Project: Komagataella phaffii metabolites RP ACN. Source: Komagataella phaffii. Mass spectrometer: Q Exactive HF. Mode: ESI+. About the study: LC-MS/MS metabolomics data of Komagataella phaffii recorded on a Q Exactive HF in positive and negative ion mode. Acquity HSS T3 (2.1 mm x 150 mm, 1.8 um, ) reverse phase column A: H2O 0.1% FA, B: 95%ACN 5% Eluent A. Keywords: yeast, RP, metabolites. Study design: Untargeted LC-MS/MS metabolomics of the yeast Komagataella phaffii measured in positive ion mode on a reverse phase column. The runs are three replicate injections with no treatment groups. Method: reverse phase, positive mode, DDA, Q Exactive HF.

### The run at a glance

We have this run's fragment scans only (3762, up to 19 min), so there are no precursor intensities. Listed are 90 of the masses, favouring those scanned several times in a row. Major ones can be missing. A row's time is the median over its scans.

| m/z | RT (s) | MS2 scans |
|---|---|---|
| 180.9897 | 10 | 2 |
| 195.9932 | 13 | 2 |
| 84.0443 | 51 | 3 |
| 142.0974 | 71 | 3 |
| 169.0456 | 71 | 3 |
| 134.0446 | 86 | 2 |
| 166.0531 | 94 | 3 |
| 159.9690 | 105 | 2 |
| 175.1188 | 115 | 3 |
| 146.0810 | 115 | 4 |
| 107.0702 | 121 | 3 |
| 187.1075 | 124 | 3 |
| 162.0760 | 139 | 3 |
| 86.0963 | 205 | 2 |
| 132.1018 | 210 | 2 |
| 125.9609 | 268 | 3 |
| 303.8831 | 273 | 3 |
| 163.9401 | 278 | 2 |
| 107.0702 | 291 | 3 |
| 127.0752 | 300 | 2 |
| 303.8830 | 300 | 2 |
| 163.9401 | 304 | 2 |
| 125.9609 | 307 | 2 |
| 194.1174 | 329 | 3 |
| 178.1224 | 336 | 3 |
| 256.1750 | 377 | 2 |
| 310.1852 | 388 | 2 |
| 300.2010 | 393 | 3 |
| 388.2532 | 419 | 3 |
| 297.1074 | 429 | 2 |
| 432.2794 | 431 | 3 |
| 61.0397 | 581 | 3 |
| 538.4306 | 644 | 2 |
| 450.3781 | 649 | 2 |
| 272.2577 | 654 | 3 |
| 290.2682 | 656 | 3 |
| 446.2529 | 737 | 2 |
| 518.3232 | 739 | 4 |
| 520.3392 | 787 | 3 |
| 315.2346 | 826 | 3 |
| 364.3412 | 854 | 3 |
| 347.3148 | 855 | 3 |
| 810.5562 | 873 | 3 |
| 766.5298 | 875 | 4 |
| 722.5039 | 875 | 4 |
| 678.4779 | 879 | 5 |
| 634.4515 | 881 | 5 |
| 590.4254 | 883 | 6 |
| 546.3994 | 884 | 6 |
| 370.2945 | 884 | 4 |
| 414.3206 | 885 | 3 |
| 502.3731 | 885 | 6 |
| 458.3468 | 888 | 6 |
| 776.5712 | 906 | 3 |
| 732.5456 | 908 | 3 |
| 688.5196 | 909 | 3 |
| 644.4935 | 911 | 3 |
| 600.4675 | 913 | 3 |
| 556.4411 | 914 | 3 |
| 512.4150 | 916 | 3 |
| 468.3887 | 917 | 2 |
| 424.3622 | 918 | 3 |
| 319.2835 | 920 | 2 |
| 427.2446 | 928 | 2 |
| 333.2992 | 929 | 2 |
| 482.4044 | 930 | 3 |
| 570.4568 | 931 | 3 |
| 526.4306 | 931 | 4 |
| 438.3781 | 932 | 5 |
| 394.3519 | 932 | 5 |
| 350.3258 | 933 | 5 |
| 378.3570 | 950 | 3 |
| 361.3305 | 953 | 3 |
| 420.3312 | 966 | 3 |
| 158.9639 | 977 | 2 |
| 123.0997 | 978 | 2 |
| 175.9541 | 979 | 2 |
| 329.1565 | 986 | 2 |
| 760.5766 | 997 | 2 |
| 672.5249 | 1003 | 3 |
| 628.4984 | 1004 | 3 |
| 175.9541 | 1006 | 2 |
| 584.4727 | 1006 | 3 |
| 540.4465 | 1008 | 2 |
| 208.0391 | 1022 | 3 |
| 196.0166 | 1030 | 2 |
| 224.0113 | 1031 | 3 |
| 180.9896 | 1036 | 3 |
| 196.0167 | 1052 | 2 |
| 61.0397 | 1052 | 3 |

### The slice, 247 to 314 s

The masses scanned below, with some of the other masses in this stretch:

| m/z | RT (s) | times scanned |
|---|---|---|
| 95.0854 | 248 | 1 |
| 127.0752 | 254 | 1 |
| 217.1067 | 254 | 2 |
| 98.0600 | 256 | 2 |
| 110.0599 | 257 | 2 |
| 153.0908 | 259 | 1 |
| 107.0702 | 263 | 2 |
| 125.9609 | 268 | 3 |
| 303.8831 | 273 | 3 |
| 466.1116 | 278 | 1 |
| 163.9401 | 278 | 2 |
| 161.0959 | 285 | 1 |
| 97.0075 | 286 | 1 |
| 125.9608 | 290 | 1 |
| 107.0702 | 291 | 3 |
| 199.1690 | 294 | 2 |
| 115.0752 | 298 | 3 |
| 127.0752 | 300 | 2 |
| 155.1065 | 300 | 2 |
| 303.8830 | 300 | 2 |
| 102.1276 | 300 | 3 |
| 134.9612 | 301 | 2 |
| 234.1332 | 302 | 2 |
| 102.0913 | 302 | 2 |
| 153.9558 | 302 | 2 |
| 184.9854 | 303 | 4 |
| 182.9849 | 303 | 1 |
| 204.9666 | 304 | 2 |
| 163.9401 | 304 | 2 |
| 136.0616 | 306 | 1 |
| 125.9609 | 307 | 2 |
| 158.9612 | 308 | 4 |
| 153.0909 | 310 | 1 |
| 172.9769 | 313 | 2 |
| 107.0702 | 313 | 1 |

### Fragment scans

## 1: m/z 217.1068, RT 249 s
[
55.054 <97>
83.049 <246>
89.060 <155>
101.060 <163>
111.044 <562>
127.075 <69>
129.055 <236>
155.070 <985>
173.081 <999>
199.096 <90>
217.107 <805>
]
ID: Ion formula C10H17O5+; adduct and structure open. Estimated probability 0.99.
Peaks: 217.107: C10H17O5+ (precursor); 199.096: C10H15O4+ loss of H2O; 173.081: C8H13O4+ loss of C2H4O; 155.070: C8H11O3+ loss of C2H6O2; 129.055: C6H9O3+ loss of C4H8O2; 127.075: C7H11O2+ loss of C3H6O3; 111.044: C6H7O2+; 101.060: C5H9O2+; 89.060: C4H9O2+; 83.049: C5H7O+; 55.054: C4H7+

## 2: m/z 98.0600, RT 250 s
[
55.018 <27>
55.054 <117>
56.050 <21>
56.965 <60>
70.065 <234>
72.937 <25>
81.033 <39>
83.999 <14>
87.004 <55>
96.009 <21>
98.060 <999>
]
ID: Ion formula C5H8NO+; adduct and structure open. Estimated probability 1.00.
Peaks: 98.060: C5H8NO+ (precursor); 81.033: C5H5O+ loss of NH3; 70.065: C4H8N+ loss of CO; 56.050: C3H6N+ loss of C2H2O; 55.054: C4H7+ loss of HNCO; 55.018: C3H3O+ loss of C2H5N

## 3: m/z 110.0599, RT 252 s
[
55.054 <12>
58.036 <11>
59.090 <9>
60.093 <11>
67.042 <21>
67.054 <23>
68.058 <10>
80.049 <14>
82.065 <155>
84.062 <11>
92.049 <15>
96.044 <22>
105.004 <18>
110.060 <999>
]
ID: Likely formula C6H7NO ([M+H]+, ion C6H8NO+). Estimated probability 0.78.
Peaks: 110.060: C6H8NO+ (precursor); 96.044: C5H6NO+ loss of CH2; 92.049: C6H6N+ loss of H2O; 82.065: C5H8N+ loss of CO; 80.049: C5H6N+ loss of CH2O; 67.054: C5H7+ loss of HNCO; 55.054: C4H7+ loss of C2HNO

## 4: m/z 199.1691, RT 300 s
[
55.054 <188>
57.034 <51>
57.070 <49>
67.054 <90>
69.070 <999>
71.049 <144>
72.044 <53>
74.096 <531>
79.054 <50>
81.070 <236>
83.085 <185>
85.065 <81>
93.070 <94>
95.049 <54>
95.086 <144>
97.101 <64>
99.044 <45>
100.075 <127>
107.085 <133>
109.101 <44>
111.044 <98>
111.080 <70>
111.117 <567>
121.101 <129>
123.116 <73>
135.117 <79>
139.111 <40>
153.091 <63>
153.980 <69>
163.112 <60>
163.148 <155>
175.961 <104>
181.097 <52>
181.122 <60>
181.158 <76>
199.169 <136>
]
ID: Likely formula C12H22O2 ([M+H]+, ion C12H23O2+). Estimated probability 0.85.
Peaks: 199.169: C12H23O2+ (precursor); 181.158: C12H21O+ loss of H2O; 163.148: C12H19+ loss of 2 H2O; 139.111: C9H15O+ loss of C3H8O; 135.117: C10H15+; 123.116: C9H15+ loss of C3H8O2; 121.101: C9H13+; 111.117: C8H15+ loss of C4H8O2; 111.080: C7H11O+ loss of C5H12O; 109.101: C8H13+ loss of C4H10O2; 107.085: C8H11+; 99.044: C5H7O2+; 97.101: C7H13+; 95.086: C7H11+; 95.049: C6H7O+; 93.070: C7H9+; 85.065: C5H9O+; 83.085: C6H11+; 81.070: C6H9+; 79.054: C6H7+; 71.049: C4H7O+; 69.070: C5H9+; 67.054: C5H7+; 57.070: C4H9+; 57.034: C3H5O+; 55.054: C4H7+

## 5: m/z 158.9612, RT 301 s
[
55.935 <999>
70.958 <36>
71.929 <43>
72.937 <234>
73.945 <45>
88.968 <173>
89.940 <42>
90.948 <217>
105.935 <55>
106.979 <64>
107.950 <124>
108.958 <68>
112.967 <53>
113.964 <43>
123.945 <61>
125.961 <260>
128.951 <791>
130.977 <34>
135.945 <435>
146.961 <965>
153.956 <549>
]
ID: Likely inorganic or metal-containing ion. Estimated probability 0.80.

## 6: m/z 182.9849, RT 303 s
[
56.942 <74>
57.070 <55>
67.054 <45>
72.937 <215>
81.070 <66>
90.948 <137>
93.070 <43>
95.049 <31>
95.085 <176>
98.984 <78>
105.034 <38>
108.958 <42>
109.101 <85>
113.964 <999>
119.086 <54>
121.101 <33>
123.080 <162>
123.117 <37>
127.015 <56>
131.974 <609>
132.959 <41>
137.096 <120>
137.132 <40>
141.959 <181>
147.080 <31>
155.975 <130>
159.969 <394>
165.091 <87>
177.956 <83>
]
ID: Neutral losses: HCN to 155.975. No confident formula. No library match.

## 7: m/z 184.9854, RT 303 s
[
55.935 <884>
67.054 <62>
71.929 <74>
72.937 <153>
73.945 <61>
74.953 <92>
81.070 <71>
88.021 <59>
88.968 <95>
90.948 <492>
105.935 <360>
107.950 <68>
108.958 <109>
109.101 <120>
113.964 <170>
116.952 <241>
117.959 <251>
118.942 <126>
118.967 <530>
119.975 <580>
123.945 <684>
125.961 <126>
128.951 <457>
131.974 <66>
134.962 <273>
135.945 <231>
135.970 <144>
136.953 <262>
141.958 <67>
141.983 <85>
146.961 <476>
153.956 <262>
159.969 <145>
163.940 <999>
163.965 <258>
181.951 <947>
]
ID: Likely inorganic or metal-containing ion. Estimated probability 0.80.

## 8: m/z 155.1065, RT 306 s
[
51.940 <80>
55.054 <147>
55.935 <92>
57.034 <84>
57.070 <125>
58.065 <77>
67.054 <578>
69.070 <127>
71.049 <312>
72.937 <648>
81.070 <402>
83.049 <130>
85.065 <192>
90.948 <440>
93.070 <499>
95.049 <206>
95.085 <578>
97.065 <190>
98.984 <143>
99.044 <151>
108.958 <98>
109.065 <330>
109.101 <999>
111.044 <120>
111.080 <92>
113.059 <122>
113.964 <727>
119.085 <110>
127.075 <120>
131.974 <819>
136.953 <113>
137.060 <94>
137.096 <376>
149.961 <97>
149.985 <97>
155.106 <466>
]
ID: Likely formula C9H14O2 ([M+H]+, ion C9H15O2+). Estimated probability 0.85.
Peaks: 155.106: C9H15O2+ (precursor); 137.096: C9H13O+ loss of H2O; 127.075: C7H11O2+ loss of C2H4; 119.085: C9H11+ loss of 2 H2O; 113.059: C6H9O2+ loss of C3H6; 111.080: C7H11O+ loss of C2H4O; 111.044: C6H7O2+ loss of C3H8; 109.101: C8H13+ loss of CH2O2; 109.065: C7H9O+ loss of C2H6O; 99.044: C5H7O2+ loss of C4H8; 97.065: C6H9O+ loss of C3H6O; 95.085: C7H11+ loss of C2H4O2; 95.049: C6H7O+ loss of C3H8O; 93.070: C7H9+ loss of C2H6O2; 85.065: C5H9O+ loss of C4H6O; 83.049: C5H7O+ loss of C4H8O; 81.070: C6H9+ loss of C3H6O2; 71.049: C4H7O+ loss of C5H8O; 69.070: C5H9+ loss of C4H6O2; 67.054: C5H7+ loss of C4H8O2; 57.070: C4H9+ loss of C5H6O2; 57.034: C3H5O+ loss of C6H10O; 55.054: C4H7+

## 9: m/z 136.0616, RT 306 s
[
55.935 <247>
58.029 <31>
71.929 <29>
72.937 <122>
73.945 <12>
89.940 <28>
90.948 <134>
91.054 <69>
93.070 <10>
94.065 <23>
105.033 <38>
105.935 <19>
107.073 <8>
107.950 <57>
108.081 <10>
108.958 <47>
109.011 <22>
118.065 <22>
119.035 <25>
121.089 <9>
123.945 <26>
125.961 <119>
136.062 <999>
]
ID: Ion formula C5H6N5+; adduct and structure open.

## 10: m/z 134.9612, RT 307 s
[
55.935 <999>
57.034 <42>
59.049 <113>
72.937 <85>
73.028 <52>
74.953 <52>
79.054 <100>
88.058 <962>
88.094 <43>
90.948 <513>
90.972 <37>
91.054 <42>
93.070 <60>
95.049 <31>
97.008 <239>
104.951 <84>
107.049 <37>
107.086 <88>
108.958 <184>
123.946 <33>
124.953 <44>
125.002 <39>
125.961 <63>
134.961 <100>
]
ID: Reads as iron adduct ion (FeCH5NO3+). Estimated probability 0.97.

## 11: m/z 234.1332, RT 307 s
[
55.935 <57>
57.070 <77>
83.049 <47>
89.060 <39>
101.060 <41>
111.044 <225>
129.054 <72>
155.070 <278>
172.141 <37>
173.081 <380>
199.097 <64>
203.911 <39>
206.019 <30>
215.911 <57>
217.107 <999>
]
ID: Ion formula C10H20NO5+; adduct and structure open. Estimated probability 1.00.
Peaks: 217.107: C10H17O5+ loss of NH3; 199.097: C10H15O4+ loss of H2O + NH3; 173.081: C8H13O4+ loss of C2H7NO; 155.070: C8H11O3+; 129.054: C6H9O3+; 111.044: C6H7O2+; 101.060: C5H9O2+; 83.049: C5H7O+; 57.070: C4H9+

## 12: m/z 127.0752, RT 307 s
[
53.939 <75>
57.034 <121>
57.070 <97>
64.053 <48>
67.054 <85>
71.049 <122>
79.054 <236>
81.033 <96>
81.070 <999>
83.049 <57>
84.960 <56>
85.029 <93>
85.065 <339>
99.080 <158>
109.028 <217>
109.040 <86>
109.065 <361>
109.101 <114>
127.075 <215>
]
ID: Ion formula C7H11O2+; adduct and structure open. Estimated probability 1.00.
Peaks: 127.075: C7H11O2+ (precursor); 109.065: C7H9O+ loss of H2O; 99.080: C6H11O+ loss of CO; 85.065: C5H9O+ loss of C2H2O; 85.029: C4H5O2+ loss of C3H6; 83.049: C5H7O+ loss of C2H4O; 81.070: C6H9+ loss of CH2O2; 81.033: C5H5O+ loss of C2H6O; 79.054: C6H7+ loss of CH4O2; 71.049: C4H7O+ loss of C3H4O; 67.054: C5H7+ loss of C2H4O2; 57.070: C4H9+ loss of C3H2O2; 57.034: C3H5O+ loss of C4H6O

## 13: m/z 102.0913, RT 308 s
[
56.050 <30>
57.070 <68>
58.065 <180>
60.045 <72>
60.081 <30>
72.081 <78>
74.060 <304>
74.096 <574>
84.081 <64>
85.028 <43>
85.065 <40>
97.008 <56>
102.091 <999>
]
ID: Ion formula C5H12NO+; adduct and structure open. Estimated probability 1.00.
Peaks: 102.091: C5H12NO+ (precursor); 85.065: C5H9O+ loss of NH3; 84.081: C5H10N+ loss of H2O; 74.096: C4H12N+ loss of CO; 74.060: C3H8NO+ loss of C2H4; 72.081: C4H10N+ loss of CH2O; 60.081: C3H10N+ loss of C2H2O; 60.045: C2H6NO+ loss of C3H6; 58.065: C3H8N+ loss of C2H4O; 57.070: C4H9+ loss of CH3NO; 56.050: C3H6N+ loss of C2H6O

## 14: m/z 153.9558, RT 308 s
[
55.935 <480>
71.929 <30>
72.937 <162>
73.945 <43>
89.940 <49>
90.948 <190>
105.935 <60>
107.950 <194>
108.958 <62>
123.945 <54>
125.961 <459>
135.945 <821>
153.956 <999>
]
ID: Reads as iron adduct ion (FeC2H5NO2Na+). Estimated probability 0.97.

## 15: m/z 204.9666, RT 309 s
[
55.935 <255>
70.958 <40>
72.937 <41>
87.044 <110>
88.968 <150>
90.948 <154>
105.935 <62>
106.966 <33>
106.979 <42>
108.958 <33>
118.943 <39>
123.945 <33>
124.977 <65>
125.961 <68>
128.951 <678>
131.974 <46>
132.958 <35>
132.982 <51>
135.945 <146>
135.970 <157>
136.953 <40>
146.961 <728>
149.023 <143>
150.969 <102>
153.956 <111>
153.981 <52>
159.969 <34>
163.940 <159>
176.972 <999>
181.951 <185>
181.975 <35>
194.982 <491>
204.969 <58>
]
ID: Likely inorganic or metal-containing ion. Estimated probability 0.80.

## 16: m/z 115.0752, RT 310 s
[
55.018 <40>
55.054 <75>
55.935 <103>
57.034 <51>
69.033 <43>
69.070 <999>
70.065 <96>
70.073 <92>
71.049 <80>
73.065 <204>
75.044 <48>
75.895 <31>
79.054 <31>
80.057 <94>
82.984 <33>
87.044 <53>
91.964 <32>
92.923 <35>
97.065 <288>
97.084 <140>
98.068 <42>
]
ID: Likely formula C6H10O2 ([M+H]+, ion C6H11O2+). Estimated probability 0.95.
Peaks: 97.065: C6H9O+ loss of H2O; 87.044: C4H7O2+ loss of C2H4; 75.044: C3H7O2+ loss of C3H4; 73.065: C4H9O+ loss of C2H2O; 71.049: C4H7O+ loss of C2H4O; 69.070: C5H9+ loss of CH2O2; 69.033: C4H5O+ loss of C2H6O; 57.034: C3H5O+ loss of C3H6O; 55.054: C4H7+ loss of C2H4O2; 55.018: C3H3O+ loss of C3H8O

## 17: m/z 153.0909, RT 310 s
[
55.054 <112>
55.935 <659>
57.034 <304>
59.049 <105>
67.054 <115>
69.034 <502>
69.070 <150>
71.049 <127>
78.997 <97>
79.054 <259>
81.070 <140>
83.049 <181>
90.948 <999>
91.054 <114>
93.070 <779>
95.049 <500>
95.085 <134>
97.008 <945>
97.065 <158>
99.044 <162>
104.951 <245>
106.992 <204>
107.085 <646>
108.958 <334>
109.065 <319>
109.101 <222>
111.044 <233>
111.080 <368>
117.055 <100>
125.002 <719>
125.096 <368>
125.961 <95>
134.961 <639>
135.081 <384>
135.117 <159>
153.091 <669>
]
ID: Ion formula C9H13O2+; adduct and structure open. Estimated probability 0.96.
Peaks: 153.091: C9H13O2+ (precursor); 135.081: C9H11O+ loss of H2O; 125.096: C8H13O+ loss of CO; 111.080: C7H11O+ loss of C2H2O; 111.044: C6H7O2+ loss of C3H6; 109.101: C8H13+ loss of CO2; 109.065: C7H9O+ loss of C2H4O; 107.085: C8H11+ loss of CH2O2; 99.044: C5H7O2+ loss of C4H6; 97.065: C6H9O+ loss of C3H4O; 95.085: C7H11+ loss of C2H2O2; 95.049: C6H7O+ loss of C3H6O; 93.070: C7H9+ loss of C2H4O2; 91.054: C7H7+ loss of C2H6O2; 83.049: C5H7O+ loss of C4H6O; 81.070: C6H9+ loss of C3H4O2; 79.054: C6H7+ loss of C3H6O2; 71.049: C4H7O+ loss of C5H6O; 69.070: C5H9+ loss of C4H4O2; 69.034: C4H5O+ loss of C5H8O; 67.054: C5H7+ loss of C4H6O2; 59.049: C3H7O+ loss of C6H6O; 57.034: C3H5O+ loss of C6H8O; 55.054: C4H7+ loss of C5H6O2

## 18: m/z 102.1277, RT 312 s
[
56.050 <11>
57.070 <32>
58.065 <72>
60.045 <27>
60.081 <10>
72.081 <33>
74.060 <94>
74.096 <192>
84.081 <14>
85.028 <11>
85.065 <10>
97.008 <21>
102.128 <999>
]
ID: Likely formula C6H15N ([M+H]+, ion C6H16N+). Estimated probability 0.96. Class: Organonitrogen compounds.
Structure candidates for C6H15N [M+H]+, most likely first: Triethylamine, CCN(CC)CC 0.43; not listed 0.57
Peaks: 102.128: C6H16N+ (precursor); 74.096: C4H12N+ loss of C2H4; 72.081: C4H10N+ loss of C2H6; 60.081: C3H10N+ loss of C3H6; 58.065: C3H8N+ loss of C3H8; 57.070: C4H9+ loss of C2H7N

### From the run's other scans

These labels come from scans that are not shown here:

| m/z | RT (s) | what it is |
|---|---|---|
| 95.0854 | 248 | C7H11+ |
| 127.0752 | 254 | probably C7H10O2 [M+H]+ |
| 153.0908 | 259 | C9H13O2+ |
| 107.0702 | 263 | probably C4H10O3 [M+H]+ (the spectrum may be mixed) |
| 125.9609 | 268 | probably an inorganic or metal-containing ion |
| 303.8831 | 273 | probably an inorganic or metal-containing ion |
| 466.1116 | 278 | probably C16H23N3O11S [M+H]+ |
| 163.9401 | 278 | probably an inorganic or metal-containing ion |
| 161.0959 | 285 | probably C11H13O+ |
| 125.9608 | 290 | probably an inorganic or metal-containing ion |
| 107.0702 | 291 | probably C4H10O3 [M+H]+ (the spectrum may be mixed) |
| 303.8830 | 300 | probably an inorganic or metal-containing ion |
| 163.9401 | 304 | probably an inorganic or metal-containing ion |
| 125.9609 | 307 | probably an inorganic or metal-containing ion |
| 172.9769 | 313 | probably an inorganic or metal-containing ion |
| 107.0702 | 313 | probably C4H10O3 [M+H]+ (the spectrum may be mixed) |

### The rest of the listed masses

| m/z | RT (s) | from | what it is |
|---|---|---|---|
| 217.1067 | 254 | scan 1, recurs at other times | C10H17O5+ (perhaps background, or a peak's tail) |
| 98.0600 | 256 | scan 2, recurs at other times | C5H8NO+ (perhaps background, or a peak's tail) |
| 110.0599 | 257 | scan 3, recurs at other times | probably C6H7NO [M+H]+ (perhaps background, or a peak's tail) |
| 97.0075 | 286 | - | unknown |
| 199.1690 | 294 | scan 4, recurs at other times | probably C12H22O2 [M+H]+ (perhaps background, or a peak's tail) |
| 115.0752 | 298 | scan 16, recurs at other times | probably C6H10O2 [M+H]+ (perhaps background, or a peak's tail) |
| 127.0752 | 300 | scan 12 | C7H11O2+ |
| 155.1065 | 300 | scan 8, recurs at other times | probably C9H14O2 [M+H]+ (perhaps background, or a peak's tail) |
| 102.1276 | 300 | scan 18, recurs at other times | probably C6H15N [M+H]+ (perhaps background, or a peak's tail) |
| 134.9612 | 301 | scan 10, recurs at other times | probably an iron adduct ion (perhaps background, or a peak's tail) |
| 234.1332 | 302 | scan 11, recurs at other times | C10H20NO5+ (perhaps background, or a peak's tail) |
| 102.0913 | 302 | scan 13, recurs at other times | C5H12NO+ (perhaps background, or a peak's tail) |
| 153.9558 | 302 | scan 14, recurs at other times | probably an iron adduct ion (perhaps background, or a peak's tail) |
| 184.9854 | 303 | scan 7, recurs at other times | probably an inorganic or metal-containing ion (perhaps background, or a peak's tail) |
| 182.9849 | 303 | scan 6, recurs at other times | unknown (perhaps background, or a peak's tail) |
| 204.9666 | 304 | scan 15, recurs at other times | probably an inorganic or metal-containing ion (perhaps background, or a peak's tail) |
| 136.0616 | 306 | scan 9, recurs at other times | probably C5H6N5+ (perhaps background, or a peak's tail) |
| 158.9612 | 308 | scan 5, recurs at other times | probably an inorganic or metal-containing ion (perhaps background, or a peak's tail) |
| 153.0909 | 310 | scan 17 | C9H13O2+ |